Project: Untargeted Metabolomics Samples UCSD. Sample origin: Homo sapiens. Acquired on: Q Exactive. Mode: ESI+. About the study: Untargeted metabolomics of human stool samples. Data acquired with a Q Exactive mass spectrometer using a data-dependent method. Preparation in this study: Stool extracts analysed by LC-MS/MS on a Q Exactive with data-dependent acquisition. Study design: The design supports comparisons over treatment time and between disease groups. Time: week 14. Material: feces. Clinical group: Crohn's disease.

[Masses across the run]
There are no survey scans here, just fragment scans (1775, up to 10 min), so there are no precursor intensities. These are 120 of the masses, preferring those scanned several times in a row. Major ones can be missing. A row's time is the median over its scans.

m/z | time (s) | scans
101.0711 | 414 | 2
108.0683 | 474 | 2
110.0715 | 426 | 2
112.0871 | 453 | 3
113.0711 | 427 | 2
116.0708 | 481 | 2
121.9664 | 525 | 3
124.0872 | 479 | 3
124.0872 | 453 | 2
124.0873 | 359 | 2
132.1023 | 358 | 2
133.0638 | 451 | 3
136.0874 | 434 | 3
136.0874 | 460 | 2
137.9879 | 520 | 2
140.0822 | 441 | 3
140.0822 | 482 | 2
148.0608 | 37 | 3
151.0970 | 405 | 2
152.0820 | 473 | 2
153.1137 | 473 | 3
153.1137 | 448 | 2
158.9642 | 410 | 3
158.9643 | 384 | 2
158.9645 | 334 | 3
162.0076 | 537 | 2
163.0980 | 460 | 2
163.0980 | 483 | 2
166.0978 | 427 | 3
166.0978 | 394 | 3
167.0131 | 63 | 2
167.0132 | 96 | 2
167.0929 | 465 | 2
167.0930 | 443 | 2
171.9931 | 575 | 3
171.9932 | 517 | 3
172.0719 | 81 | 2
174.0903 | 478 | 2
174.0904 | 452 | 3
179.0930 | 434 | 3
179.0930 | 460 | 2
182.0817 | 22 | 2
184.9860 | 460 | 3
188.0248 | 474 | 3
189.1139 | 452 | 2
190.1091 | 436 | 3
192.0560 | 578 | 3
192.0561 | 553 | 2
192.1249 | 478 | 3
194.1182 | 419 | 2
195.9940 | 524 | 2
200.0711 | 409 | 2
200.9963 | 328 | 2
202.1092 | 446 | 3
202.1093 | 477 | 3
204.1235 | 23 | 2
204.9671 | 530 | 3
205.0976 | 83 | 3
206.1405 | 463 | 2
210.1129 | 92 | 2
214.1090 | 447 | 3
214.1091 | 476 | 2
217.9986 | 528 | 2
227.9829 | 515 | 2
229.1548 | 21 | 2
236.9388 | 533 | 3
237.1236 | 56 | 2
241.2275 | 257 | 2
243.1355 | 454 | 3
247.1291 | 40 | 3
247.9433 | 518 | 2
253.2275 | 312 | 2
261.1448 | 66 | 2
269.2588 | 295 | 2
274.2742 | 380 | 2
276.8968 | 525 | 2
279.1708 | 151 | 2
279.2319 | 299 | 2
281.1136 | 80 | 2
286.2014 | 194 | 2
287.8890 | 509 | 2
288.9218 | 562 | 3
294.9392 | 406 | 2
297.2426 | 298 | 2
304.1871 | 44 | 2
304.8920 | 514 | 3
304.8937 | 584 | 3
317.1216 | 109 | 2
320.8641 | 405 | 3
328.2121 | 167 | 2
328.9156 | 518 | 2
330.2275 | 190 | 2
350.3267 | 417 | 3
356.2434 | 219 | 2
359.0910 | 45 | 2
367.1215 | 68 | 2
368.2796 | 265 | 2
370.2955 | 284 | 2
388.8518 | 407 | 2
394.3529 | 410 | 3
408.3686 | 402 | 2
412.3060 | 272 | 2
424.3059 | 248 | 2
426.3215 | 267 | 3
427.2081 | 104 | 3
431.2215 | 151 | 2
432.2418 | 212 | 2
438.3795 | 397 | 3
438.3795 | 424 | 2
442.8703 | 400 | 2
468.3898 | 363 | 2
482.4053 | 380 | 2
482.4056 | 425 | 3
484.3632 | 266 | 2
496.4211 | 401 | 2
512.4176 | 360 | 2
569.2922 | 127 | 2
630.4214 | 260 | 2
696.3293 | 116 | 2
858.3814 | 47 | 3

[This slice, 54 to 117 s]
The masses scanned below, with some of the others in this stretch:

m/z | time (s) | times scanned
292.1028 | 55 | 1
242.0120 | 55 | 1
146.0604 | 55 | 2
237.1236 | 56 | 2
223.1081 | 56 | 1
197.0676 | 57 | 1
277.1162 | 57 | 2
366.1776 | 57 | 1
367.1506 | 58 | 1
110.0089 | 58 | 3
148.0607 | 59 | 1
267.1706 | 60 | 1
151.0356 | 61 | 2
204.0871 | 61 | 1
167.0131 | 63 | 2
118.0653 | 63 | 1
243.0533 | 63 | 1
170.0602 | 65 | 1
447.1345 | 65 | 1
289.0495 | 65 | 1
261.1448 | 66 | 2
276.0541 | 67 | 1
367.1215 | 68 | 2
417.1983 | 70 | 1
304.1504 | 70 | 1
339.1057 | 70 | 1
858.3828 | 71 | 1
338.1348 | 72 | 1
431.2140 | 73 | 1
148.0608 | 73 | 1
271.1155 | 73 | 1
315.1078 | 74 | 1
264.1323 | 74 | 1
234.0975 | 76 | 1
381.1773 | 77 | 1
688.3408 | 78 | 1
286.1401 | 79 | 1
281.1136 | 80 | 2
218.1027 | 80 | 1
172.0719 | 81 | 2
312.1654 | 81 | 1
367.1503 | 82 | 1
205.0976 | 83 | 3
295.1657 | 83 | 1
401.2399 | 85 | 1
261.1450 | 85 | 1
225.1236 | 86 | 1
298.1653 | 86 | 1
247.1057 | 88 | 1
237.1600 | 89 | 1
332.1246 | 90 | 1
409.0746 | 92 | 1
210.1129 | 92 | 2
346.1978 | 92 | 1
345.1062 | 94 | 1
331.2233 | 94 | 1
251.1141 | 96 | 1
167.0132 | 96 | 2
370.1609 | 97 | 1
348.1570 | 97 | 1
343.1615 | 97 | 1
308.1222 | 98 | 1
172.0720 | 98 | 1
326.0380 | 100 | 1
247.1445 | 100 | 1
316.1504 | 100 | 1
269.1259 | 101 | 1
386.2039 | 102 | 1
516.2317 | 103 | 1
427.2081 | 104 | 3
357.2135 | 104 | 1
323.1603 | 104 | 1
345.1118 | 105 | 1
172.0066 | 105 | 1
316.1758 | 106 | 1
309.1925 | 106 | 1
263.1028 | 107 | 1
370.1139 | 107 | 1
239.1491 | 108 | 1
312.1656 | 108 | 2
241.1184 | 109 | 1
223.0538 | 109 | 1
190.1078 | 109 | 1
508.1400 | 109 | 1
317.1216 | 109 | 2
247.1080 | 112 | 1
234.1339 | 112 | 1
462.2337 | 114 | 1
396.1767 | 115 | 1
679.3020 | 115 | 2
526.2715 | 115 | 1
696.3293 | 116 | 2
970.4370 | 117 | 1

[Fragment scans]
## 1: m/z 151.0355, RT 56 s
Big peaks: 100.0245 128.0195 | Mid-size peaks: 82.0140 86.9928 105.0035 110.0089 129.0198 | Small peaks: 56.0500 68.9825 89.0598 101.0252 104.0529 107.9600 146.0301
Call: Reads as magnesium adduct ion (MgC5H7N2O2+).

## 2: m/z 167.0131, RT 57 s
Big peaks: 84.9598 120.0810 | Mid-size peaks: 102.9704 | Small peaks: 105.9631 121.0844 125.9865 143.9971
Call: Reads as calcium adduct ion (CaC5H7N2O2+).

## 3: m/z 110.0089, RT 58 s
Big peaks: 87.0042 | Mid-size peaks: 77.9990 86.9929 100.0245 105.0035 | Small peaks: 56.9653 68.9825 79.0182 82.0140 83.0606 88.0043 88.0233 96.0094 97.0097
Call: Reads as magnesium adduct ion (MgC3H4NO2+).

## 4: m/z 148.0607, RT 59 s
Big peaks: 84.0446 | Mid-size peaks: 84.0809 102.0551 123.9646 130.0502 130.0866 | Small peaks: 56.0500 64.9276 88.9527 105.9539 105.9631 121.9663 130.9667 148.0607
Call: [M+H]+ of C5H9NO4, probably glutamic acid, NC(CCC(=O)O)C(=O)O. A better scan would help confirm this.
Candidates for C5H9NO4 [M+H]+, with the chance of each: glutamic acid, NC(CCC(=O)O)C(=O)O, p=77%; none of these, p=23%
Peak formulas, by exact mass: 148.0607 C5H10NO4+ (precursor); 130.0502 C5H8NO3+ (H2O lost); 102.0551 C4H8NO2+ (CH2O2 lost); 84.0446 C4H6NO+ (CH2O2 + H2O lost); 56.0500 C3H6N+ (C2H4O4 lost)

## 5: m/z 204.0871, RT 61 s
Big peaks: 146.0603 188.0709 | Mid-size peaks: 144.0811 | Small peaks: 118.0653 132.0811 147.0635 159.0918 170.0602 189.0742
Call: The ion is C8H14NO5+. A better scan would help confirm this. Some main peaks are unassigned, so the spectrum may be mixed.

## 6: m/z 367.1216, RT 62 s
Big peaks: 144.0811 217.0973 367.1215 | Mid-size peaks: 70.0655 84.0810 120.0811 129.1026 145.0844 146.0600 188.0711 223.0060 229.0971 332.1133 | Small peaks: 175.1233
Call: Small ions: 144.0811 C10H10N+, 129.1026 C6H13N2O+, 120.0811 C8H10N+, 84.0810 C5H10N+, 70.0655 C4H8N+. Possible markers: 84.0810 (lysine or pipecolate immonium), 70.0655 (proline immonium).

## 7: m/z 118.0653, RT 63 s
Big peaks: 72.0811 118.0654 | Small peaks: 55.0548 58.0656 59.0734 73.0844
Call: The ion is C8H8N+.

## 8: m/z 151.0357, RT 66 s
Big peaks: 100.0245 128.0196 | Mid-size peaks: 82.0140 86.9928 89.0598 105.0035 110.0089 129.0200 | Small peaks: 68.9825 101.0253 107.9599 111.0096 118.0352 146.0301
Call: Reads as magnesium adduct ion (MgC5H7N2O2+).

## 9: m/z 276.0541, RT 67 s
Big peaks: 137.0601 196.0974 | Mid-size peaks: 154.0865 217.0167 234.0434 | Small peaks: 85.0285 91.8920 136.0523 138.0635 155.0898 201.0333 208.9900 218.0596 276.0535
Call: C10H14NO6S+; most likely C10H13NO6S as [M+H]+. No structure assigned. Likely class: Organic sulfuric acids and derivatives.
Candidates for C10H13NO6S [M+H]+, with the chance of each: CC(=O)NCCc1ccc(O)c(OS(=O)(=O)O)c1 (in silico), p=13%; CC(=O)NCCc1ccc(OS(=O)(=O)O)c(O)c1 (in silico), p=11%; none of these, p=76%
Peak formulas, by exact mass: 276.0535 C10H14NO6S+ (precursor); 234.0434 C8H12NO5S+ (C2H2O lost); 217.0167 C8H9O5S+ (C2H5NO lost); 196.0974 C10H14NO3+ (SO3 lost); 154.0865 C8H12NO2+; 137.0601 C8H9O2+; 85.0285 C4H5O2+

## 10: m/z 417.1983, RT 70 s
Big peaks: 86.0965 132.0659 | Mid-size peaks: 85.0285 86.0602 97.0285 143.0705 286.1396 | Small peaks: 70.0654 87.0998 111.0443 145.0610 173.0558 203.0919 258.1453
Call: C17H29N4O8+; most likely C17H28N4O8 as [M+H]+. No structure assigned. Likely class: Carboxylic acids and derivatives.
Candidates for C17H28N4O8 [M+H]+, with the chance of each: CCC(C)C(NC(=O)C(CC(=O)O)NC(=O)CN)C(=O)N1CC(O)CC1C(=O)O (in silico), p=15%; CC(C)CC(NC(=O)C(CC(=O)O)NC(=O)CN)C(=O)N1CC(O)CC1C(=O)O (in silico), p=4%; none of these, p=81%
Peak formulas, by exact mass: 286.1396 C12H20N3O5+; 258.1453 C11H20N3O4+; 203.0919 C9H15O5+; 173.0558 C6H9N2O4+; 145.0610 C5H9N2O3+; 143.0705 C7H11O3+; 132.0659 C5H10NO3+; 111.0443 C6H7O2+; 97.0285 C5H5O2+; 86.0965 C5H12N+; 86.0602 C4H8NO+; 85.0285 C4H5O2+; 70.0654 C4H8N+

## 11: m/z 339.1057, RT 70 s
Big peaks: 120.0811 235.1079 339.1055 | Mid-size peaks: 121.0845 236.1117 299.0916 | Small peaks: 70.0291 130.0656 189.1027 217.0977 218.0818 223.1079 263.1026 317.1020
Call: Small ions: 130.0656 C9H8N+, 120.0811 C8H10N+, 70.0291 C3H4NO+. Possible markers: 120.0811 (phenylalanine immonium).

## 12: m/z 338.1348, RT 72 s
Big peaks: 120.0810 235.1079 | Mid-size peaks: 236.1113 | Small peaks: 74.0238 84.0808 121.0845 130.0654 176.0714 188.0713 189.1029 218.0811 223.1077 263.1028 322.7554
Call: C15H20N3O6+; most likely C15H19N3O6 as [M+H]+. No structure assigned.
Candidates for C15H19N3O6 [M+H]+, with the chance of each: Asp-Phe-Gly, NC(CC(=O)O)C(=O)NC(Cc1ccccc1)C(=O)NCC(=O)O, p=47%; NC(CC(=O)NC(Cc1ccccc1)C(=O)NCC(=O)O)C(=O)O (in silico), p=3%; none of these, p=50%
Peak formulas, by exact mass: 263.1028 C13H15N2O4+ (C2H5NO2 lost); 235.1079 C12H15N2O3+; 223.1077 C11H15N2O3+; 218.0811 C12H12NO3+; 189.1029 C11H13N2O+; 188.0713 C11H10NO2+; 176.0714 C10H10NO2+; 130.0654 C9H8N+; 120.0810 C8H10N+; 84.0808 C5H10N+; 74.0238 C2H4NO2+

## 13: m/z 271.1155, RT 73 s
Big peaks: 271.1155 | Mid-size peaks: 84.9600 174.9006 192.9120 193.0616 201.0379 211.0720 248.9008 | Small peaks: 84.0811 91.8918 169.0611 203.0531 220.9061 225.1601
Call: Neutral losses: C5H8 to 203.0531. Small ions: 84.0811 C5H10N+. Possible markers: 84.0811 (lysine or pipecolate immonium).

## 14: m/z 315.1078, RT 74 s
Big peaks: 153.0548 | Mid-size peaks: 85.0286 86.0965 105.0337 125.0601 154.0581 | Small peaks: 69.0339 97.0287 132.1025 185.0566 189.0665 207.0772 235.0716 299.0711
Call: Neutral losses: C6H10O5 to 153.0548. Small ions: 153.0548 C8H9O3+, 132.1025 C6H14NO2+, 125.0601 C7H9O2+, 97.0287 C5H5O2+, 86.0965 C5H12N+, 85.0286 C4H5O2+, 69.0339 C4H5O+. Possible markers: 86.0965 (leucine or isoleucine immonium).

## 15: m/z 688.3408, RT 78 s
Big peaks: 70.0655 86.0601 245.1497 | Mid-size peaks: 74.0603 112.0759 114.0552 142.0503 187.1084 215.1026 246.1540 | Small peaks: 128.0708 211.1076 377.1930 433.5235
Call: Small ions: 142.0503 C6H8NO3+, 128.0708 C6H10NO2+, 114.0552 C5H8NO2+, 112.0759 C6H10NO+, 86.0601 C4H8NO+, 74.0603 C3H8NO+, 70.0655 C4H8N+. Possible markers: 70.0655 (proline immonium).

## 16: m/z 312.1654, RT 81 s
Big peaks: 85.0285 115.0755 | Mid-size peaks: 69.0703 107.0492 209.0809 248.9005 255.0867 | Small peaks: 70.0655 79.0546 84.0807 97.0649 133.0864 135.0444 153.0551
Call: Tentative composition C12H26NO8+.
Peak formulas, by exact mass: 209.0809 C11H13O4+; 153.0551 C8H9O3+; 135.0444 C8H7O2+; 133.0864 C6H13O3+; 115.0755 C6H11O2+; 107.0492 C7H7O+; 97.0649 C6H9O+; 85.0285 C4H5O2+; 79.0546 C6H7+; 69.0703 C5H9+

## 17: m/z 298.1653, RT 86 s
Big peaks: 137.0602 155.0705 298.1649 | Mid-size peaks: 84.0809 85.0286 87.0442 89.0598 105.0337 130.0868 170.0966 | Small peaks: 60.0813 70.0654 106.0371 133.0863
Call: Tentative composition C15H24NO5+.
Peak formulas, by exact mass: 298.1649 C15H24NO5+ (precursor); 170.0966 C12H12N+; 155.0705 C8H11O3+; 137.0602 C8H9O2+; 133.0863 C6H13O3+; 130.0868 C6H12NO2+; 105.0337 C7H5O+; 89.0598 C4H9O2+; 87.0442 C4H7O2+; 85.0286 C4H5O2+; 84.0809 C5H10N+; 70.0654 C4H8N+; 60.0813 C3H10N+

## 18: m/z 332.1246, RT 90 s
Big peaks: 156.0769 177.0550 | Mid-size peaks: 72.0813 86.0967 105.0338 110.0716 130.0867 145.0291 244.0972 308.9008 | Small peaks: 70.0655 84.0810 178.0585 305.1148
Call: C16H18N3O5+; most likely C16H17N3O5 as [M+H]+. No structure assigned. Likely class: Carboxylic acids and derivatives.
Candidates for C16H17N3O5 [M+H]+, with the chance of each: COc1cc(C=CC(=O)NC(Cc2cnc[nH]2)C(=O)O)ccc1O (in silico), p=18%; none of these, p=82%
Peak formulas, by exact mass: 305.1148 C15H17N2O5+ (HCN lost); 244.0972 C14H14NO3+ (C2H4N2O2 lost); 177.0550 C10H9O3+; 156.0769 C6H10N3O2+; 145.0291 C9H5O2+; 130.0867 C6H12NO2+; 110.0716 C5H8N3+; 105.0338 C7H5O+; 86.0967 C5H12N+; 84.0810 C5H10N+; 72.0813 C4H10N+; 70.0655 C4H8N+

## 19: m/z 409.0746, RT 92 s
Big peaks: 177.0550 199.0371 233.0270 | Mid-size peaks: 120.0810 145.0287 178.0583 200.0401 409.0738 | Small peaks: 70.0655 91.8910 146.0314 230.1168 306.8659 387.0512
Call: Small ions: 120.0810 C8H10N+, 70.0655 C4H8N+.

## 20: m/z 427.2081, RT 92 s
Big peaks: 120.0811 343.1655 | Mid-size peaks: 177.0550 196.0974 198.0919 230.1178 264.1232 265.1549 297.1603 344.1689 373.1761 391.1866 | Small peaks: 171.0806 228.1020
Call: C20H31N2O8+; most likely C20H30N2O8 as [M+H]+. No structure assigned. Likely class: Carboxylic acids and derivatives.
Candidates for C20H30N2O8 [M+H]+, with the chance of each: CC(C)C(NC(=O)C(Cc1ccccc1)NCC(=O)C(O)C(O)C(O)CO)C(=O)O (in silico), p=13%; none of these, p=87%
Peak formulas, by exact mass: 391.1866 C20H27N2O6+ (2 H2O lost); 373.1761 C20H25N2O5+ (3 H2O lost); 343.1655 C19H23N2O4+; 297.1603 C18H21N2O2+; 265.1549 C14H21N2O3+; 264.1232 C14H18NO4+; 230.1178 C14H16NO2+; 228.1020 C14H14NO2+; 198.0919 C13H12NO+; 196.0974 C10H14NO3+; 177.0550 C10H9O3+; 171.0806 C12H11O+; 120.0811 C8H10N+

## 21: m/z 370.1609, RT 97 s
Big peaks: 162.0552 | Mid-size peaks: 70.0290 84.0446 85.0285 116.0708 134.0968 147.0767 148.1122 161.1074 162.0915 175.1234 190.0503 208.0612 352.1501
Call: Tentative composition C16H24N3O7+.
Peak formulas, by exact mass: 352.1501 C16H22N3O6+ (H2O lost); 208.0612 C10H10NO4+; 190.0503 C10H8NO3+; 175.1234 C11H15N2+; 162.0915 C10H12NO+; 162.0552 C9H8NO2+; 161.1074 C10H13N2+; 148.1122 C10H14N+; 147.0767 C5H11N2O3+; 134.0968 C9H12N+; 116.0708 C5H10NO2+; 85.0285 C4H5O2+; 84.0446 C4H6NO+; 70.0290 C3H4NO+

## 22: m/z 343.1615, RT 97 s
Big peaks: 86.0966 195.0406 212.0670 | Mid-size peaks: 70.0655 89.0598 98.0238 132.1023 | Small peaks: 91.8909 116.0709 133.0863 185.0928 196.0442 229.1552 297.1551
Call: C14H23N4O6+; most likely C14H22N4O6 as [M+H]+. No structure assigned. Likely class: Carboxylic acids and derivatives.
Peak formulas, by exact mass: 229.1552 C11H21N2O3+; 212.0670 C8H10N3O4+; 195.0406 C8H7N2O4+; 185.0928 C8H13N2O3+; 133.0863 C6H13O3+; 132.1023 C6H14NO2+; 116.0709 C5H10NO2+; 98.0238 C4H4NO2+; 89.0598 C4H9O2+; 86.0966 C5H12N+; 70.0655 C4H8N+

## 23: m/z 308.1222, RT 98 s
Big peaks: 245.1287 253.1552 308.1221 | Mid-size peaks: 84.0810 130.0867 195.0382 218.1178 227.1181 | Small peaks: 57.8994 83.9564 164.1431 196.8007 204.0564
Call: Tentative composition C12H19N3NaO5+. This ion alone may not settle the call. Some main peaks are unassigned, so the spectrum may be mixed.

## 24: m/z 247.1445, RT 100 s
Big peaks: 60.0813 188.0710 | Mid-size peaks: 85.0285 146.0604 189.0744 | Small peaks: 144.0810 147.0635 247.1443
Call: [M+H]+ of Hypaphorine (C14H18N2O2); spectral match. C[N+](C)(C)C(Cc1c[nH]c2ccccc12)C(=O)[O-] Isomers are not excluded. Belongs to Organic acids and derivatives > Carboxylic acids and derivatives.
Peak formulas, by exact mass: 247.1443 C14H19N2O2+ (precursor); 188.0710 C11H10NO2+ (C3H9N lost); 146.0604 C9H8NO+; 144.0810 C10H10N+; 60.0813 C3H10N+ protonated trimethylamine

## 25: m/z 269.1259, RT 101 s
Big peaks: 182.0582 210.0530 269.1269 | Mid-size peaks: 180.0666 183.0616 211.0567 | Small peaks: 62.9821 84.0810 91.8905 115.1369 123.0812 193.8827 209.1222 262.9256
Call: Comes out with scan 24, and the two masses fit one molecule, C14H18N2O2, as [M+H]+ there and [M+Na]+ here. That would make the ion C14H18N2NaO2+.
Peak formulas, by exact mass: 269.1269 C14H18N2NaO2+ (precursor); 210.0530 C11H9NNaO2+ (C3H9N lost); 182.0582 C10H9NNaO+ (C4H9NO lost); 180.0666 C10H9N2Na+•; 123.0812 C8H11O+; 84.0810 C5H10N+

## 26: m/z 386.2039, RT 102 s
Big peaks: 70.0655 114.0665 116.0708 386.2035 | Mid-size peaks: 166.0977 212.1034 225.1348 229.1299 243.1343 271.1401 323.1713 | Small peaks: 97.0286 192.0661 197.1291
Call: Tentative composition C16H28N5O6+. Likely class: Carboxylic acids and derivatives.
Peak formulas, by exact mass: 386.2035 C16H28N5O6+ (precursor); 323.1713 C15H23N4O4+ (CH5NO2 lost); 271.1401 C11H19N4O4+; 243.1343 C11H19N2O4+; 229.1299 C9H17N4O3+; 225.1348 C10H17N4O2+; 212.1034 C9H14N3O3+; 197.1291 C10H17N2O2+; 192.0661 C10H10NO3+; 166.0977 C8H12N3O+; 116.0708 C5H10NO2+; 114.0665 C4H8N3O+; 97.0286 C5H5O2+; 70.0655 C4H8N+

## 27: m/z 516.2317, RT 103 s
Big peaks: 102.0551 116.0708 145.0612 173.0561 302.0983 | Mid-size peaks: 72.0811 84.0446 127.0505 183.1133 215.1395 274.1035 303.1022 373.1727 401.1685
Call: C21H34N5O10+; most likely C21H33N5O10 as [M+H]+. No structure assigned. Likely class: Polypeptides.
Candidates for C21H33N5O10 [M+H]+, with the chance of each: CC(C)C(NC(=O)C(CCC(=O)O)NC(=O)CNC(=O)C(N)CC(=O)O)C(=O)N1CCCC1C(=O)O (in silico), p=19%; none of these, p=81%
Peak formulas, by exact mass: 373.1727 C15H25N4O7+; 302.0983 C11H16N3O7+; 274.1035 C10H16N3O6+; 215.1395 C10H19N2O3+; 183.1133 C9H15N2O2+; 173.0561 C6H9N2O4+; 145.0612 C5H9N2O3+; 127.0505 C5H7N2O2+; 116.0708 C5H10NO2+; 102.0551 C4H8NO2+; 84.0446 C4H6NO+; 72.0811 C4H10N+

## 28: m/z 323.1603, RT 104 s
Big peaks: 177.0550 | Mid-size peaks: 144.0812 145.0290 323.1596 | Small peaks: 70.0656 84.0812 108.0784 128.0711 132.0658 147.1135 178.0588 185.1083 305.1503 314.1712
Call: C16H23N2O5+; most likely C16H22N2O5 as [M+H]+. No structure assigned. Likely class: Cinnamic acids and derivatives.
Candidates for C16H22N2O5 [M+H]+, with the chance of each: Feruloyl lysine, COc1cc(C=CC(=O)NCCCCC(N)C(=O)O)ccc1O (in silico), p=12%; COc1cc(C=CC(=O)NC(CCCCN)C(=O)O)ccc1O (in silico), p=3%; none of these, p=85%
Peak formulas, by exact mass: 323.1596 C16H23N2O5+ (precursor); 305.1503 C16H21N2O4+ (H2O lost); 177.0550 C10H9O3+; 145.0290 C9H5O2+; 144.0812 C10H10N+; 132.0658 C5H10NO3+; 128.0711 C6H10NO2+; 70.0656 C4H8N+

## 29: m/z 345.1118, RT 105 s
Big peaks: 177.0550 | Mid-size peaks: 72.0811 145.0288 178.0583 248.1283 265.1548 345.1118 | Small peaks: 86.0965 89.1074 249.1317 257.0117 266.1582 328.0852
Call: C14H21N2O6S+; most likely C14H20N2O6S as [M+H]+. No structure assigned.
Candidates for C14H20N2O6S [M+H]+, with the chance of each: COc1cc(C=CC(O)=NCCCCN)ccc1OS(=O)(=O)O, p=45%; none of these, p=55%
Peak formulas, by exact mass: 345.1118 C14H21N2O6S+ (precursor); 328.0852 C14H18NO6S+ (NH3 lost); 265.1548 C14H21N2O3+ (SO3 lost); 257.0117 C10H9O6S+ (C4H12N2 lost); 248.1283 C14H18NO3+ (H3NO3S lost); 177.0550 C10H9O3+; 145.0288 C9H5O2+; 89.1074 C4H13N2+; 86.0965 C5H12N+; 72.0811 C4H10N+

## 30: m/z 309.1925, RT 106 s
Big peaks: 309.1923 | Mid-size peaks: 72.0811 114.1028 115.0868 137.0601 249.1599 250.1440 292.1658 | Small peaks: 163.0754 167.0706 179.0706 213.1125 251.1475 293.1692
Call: C15H25N4O3+; most likely C15H24N4O3 as [M+H]+. No structure assigned.
Candidates for C15H24N4O3 [M+H]+, with the chance of each: COc1cc(CCC(=O)NCCCCNC(=N)N)ccc1O (in silico), p=13%; COc1ccc(CCC(=O)NCCCCNC(=N)N)cc1O (in silico), p=7%; none of these, p=80%
Peak formulas, by exact mass: 309.1923 C15H25N4O3+ (precursor); 292.1658 C15H22N3O3+ (NH3 lost); 250.1440 C14H20NO3+ (CH5N3 lost); 249.1599 C14H21N2O2+ (CH4N2O lost); 179.0706 C10H11O3+; 167.0706 C9H11O3+; 163.0754 C10H11O2+; 137.0601 C8H9O2+; 115.0868 C5H11N2O+; 114.1028 C5H12N3+; 72.0811 C4H10N+

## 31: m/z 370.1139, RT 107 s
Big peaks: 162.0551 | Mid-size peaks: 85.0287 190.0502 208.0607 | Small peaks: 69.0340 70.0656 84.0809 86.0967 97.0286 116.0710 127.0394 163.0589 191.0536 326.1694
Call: C16H20NO9+; most likely C16H19NO9 as [M+H]+. No structure assigned.
Candidates for C16H19NO9 [M+H]+, with the chance of each: 7-hydroxy-2-oxindole-3-acetic acid beta-glucoside, O=C(O)CC1C(=O)Nc2c(OC3OC(CO)C(O)C(O)C3O)cccc21, p=14%; none of these, p=86%
Peak formulas, by exact mass: 208.0607 C10H10NO4+; 190.0502 C10H8NO3+; 162.0551 C9H8NO2+; 127.0394 C6H7O3+; 116.0710 C5H10NO2+; 97.0286 C5H5O2+; 86.0967 C5H12N+; 85.0287 C4H5O2+; 84.0809 C5H10N+; 70.0656 C4H8N+; 69.0340 C4H5O+

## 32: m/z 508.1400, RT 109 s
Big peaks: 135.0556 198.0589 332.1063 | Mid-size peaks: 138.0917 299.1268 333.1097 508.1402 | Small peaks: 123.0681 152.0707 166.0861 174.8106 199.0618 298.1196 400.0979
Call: Small ions: 152.0707 C8H10NO2+, 138.0917 C8H12NO+.

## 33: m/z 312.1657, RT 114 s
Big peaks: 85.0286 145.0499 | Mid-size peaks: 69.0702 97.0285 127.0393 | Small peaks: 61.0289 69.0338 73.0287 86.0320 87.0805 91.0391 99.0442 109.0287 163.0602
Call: C12H26NO8+; most likely C12H22O8 as [M+NH4]+. No structure assigned.
Peak formulas, by exact mass: 163.0602 C6H11O5+; 145.0499 C6H9O4+; 127.0393 C6H7O3+; 109.0287 C6H5O2+; 99.0442 C5H7O2+; 97.0285 C5H5O2+; 91.0391 C3H7O3+; 87.0805 C5H11O+; 85.0286 C4H5O2+; 69.0702 C5H9+; 69.0338 C4H5O+; 61.0289 C2H5O2+

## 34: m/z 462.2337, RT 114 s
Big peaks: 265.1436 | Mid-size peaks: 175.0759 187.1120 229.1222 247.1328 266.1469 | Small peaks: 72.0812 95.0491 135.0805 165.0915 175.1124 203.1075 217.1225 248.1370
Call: C21H36NO10+; most likely C21H32O10 as [M+NH4]+. No structure assigned. Likely class: Prenol lipids.
Candidates for C21H32O10 [M+NH4]+, with the chance of each: dihydrophaseic acid 4-O-glucoside, CC(C=CC1(O)C2(C)COC1(C)CC(OC1OC(CO)C(O)C(O)C1O)C2)=CC(=O)O, p=27%; CC1C2(OC3OC(CO)C(O)C(O)C3O)CC34CC(=O)OC3(CC(O)C4C)C1(C)CO2, p=5%; none of these, p=68%
Peak formulas, by exact mass: 265.1436 C15H21O4+; 247.1328 C15H19O3+; 229.1222 C15H17O2+; 217.1225 C14H17O2+; 203.1075 C13H15O2+; 187.1120 C13H15O+; 175.1124 C12H15O+; 175.0759 C11H11O2+; 165.0915 C10H13O2+; 135.0805 C9H11O+; 95.0491 C6H7O+

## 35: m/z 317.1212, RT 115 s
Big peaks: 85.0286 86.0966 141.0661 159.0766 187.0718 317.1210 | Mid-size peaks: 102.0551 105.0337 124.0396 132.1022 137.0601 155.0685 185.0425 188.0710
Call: Elutes with scan 33, and together they fit one molecule, C12H22O8, as [M+NH4]+ there and [M+Na]+ here. Going by this scan only: Tentative composition C13H18N4NaO4+. This ion alone may not settle the call.
Peak formulas, by exact mass: 317.1210 C13H18N4NaO4+ (precursor); 188.0710 C11H10NO2+; 187.0718 C7H11N2O4+; 185.0425 C6H7N3O4+•; 159.0766 C6H11N2O3+; 155.0685 C6H12NaO3+; 141.0661 C6H9N2O2+; 137.0601 C8H9O2+; 132.1022 C6H14NO2+; 124.0396 C6H6NO2+; 105.0337 C7H5O+; 102.0551 C4H8NO2+; 86.0966 C5H12N+; 85.0286 C4H5O2+

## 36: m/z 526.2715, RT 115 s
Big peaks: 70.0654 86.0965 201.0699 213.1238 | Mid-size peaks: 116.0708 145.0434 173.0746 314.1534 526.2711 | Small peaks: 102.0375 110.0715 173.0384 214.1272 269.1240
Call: Small ions: 116.0708 C5H10NO2+, 110.0715 C5H8N3+, 86.0965 C5H12N+, 70.0654 C4H8N+. Possible markers: 86.0965 (leucine or isoleucine immonium), 70.0654 (proline immonium). Candidate ion formulas, none certain: C27H41N3NaO4S+ 0.08.

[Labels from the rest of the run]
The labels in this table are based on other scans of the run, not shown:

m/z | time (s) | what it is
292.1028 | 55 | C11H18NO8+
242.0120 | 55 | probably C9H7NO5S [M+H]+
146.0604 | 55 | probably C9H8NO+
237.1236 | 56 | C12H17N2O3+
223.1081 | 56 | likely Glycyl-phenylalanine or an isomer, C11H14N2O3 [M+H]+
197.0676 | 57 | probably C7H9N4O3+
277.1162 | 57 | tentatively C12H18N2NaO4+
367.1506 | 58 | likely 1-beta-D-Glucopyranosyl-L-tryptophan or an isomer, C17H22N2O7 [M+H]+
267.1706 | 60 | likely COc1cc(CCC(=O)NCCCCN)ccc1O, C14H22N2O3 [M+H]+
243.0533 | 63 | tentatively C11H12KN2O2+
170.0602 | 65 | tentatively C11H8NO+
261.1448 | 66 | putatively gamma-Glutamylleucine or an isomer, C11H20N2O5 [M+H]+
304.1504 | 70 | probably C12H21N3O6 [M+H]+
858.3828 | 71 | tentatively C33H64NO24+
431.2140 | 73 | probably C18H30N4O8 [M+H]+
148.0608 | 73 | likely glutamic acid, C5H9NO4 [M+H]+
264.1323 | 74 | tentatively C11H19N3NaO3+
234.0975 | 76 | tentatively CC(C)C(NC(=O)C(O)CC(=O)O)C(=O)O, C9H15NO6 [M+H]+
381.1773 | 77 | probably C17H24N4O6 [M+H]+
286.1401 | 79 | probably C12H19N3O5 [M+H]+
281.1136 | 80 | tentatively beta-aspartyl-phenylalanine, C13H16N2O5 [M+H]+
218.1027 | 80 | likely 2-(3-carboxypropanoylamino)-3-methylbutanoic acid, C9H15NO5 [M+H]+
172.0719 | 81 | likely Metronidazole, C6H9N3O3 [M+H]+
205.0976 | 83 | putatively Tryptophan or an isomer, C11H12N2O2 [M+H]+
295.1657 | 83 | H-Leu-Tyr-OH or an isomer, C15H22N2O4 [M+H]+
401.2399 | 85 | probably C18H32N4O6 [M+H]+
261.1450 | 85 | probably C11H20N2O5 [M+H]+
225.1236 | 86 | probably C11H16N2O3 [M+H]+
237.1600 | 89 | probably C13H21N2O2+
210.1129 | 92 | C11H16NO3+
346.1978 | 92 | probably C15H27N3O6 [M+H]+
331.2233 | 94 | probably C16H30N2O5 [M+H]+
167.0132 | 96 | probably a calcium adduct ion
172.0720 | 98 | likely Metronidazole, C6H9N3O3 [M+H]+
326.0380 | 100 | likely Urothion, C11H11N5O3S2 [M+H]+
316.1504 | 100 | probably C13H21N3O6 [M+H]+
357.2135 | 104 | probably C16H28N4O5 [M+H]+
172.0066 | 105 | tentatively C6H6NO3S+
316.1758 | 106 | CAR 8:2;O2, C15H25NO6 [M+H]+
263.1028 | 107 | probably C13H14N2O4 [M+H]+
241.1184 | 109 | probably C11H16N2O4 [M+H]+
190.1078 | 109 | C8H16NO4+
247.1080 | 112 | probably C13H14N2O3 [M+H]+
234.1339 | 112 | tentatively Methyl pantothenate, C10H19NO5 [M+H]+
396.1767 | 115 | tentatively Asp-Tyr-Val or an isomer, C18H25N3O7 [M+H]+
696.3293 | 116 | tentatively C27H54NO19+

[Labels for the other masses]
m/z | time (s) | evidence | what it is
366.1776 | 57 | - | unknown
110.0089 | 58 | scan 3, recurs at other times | probably a magnesium adduct ion (perhaps background, or a peak's tail)
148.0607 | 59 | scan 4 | likely glutamic acid, C5H9NO4 [M+H]+
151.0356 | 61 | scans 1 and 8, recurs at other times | probably a magnesium adduct ion (perhaps background, or a peak's tail)
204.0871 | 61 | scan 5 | probably C8H14NO5+ (the spectrum may be mixed)
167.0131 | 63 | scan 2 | probably a calcium adduct ion
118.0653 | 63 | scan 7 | probably C8H8N+
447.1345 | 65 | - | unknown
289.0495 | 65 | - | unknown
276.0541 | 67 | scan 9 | probably C10H13NO6S [M+H]+
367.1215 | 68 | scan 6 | unknown
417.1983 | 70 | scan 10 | probably C17H28N4O8 [M+H]+
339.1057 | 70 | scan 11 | unknown
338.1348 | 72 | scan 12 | probably C15H19N3O6 [M+H]+
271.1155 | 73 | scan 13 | unknown
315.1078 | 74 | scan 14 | unknown
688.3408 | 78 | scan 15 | unknown
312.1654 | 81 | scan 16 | tentatively C12H26NO8+
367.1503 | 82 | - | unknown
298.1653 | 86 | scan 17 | tentatively C15H24NO5+
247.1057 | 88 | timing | probably [M+Na]+ of the molecule that gives 225.1236 (C11H16N2O3)
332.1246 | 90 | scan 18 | probably C16H17N3O5 [M+H]+
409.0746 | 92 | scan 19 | unknown
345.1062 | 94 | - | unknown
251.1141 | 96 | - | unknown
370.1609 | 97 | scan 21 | tentatively C16H24N3O7+
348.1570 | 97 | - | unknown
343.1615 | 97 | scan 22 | probably C14H22N4O6 [M+H]+
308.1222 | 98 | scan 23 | tentatively C12H19N3NaO5+ (the spectrum may be mixed)
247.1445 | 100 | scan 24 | putatively Hypaphorine, C14H18N2O2 [M+H]+
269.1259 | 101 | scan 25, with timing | probably [M+Na]+ of the molecule that gives 247.1445 (putatively Hypaphorine)
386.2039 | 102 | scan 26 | tentatively C16H28N5O6+
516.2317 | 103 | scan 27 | probably C21H33N5O10 [M+H]+
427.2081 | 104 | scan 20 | probably C20H30N2O8 [M+H]+
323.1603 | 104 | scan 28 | probably C16H22N2O5 [M+H]+
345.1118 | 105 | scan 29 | probably C14H20N2O6S [M+H]+
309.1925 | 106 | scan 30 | probably C15H24N4O3 [M+H]+
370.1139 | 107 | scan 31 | probably C16H19NO9 [M+H]+
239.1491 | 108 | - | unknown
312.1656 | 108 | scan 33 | probably C12H22O8 [M+NH4]+
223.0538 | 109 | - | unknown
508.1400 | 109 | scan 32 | unknown
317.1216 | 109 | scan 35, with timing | tentatively C13H18N4NaO4+, though it may just be [M+Na]+ of the molecule that gives 312.1656 (C12H22O8)
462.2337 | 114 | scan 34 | probably C21H32O10 [M+NH4]+
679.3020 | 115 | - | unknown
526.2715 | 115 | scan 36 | unknown
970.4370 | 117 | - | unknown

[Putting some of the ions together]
- At 86 s, 2 masses probably come from one molecule, C11H16N2O3: 225.1236 [M+H]+ and 247.1057 [M+Na]+.
- At 100 s, 2 masses probably come from one molecule, putatively Hypaphorine (C14H18N2O2): 247.1445 [M+H]+ and 269.1259 [M+Na]+.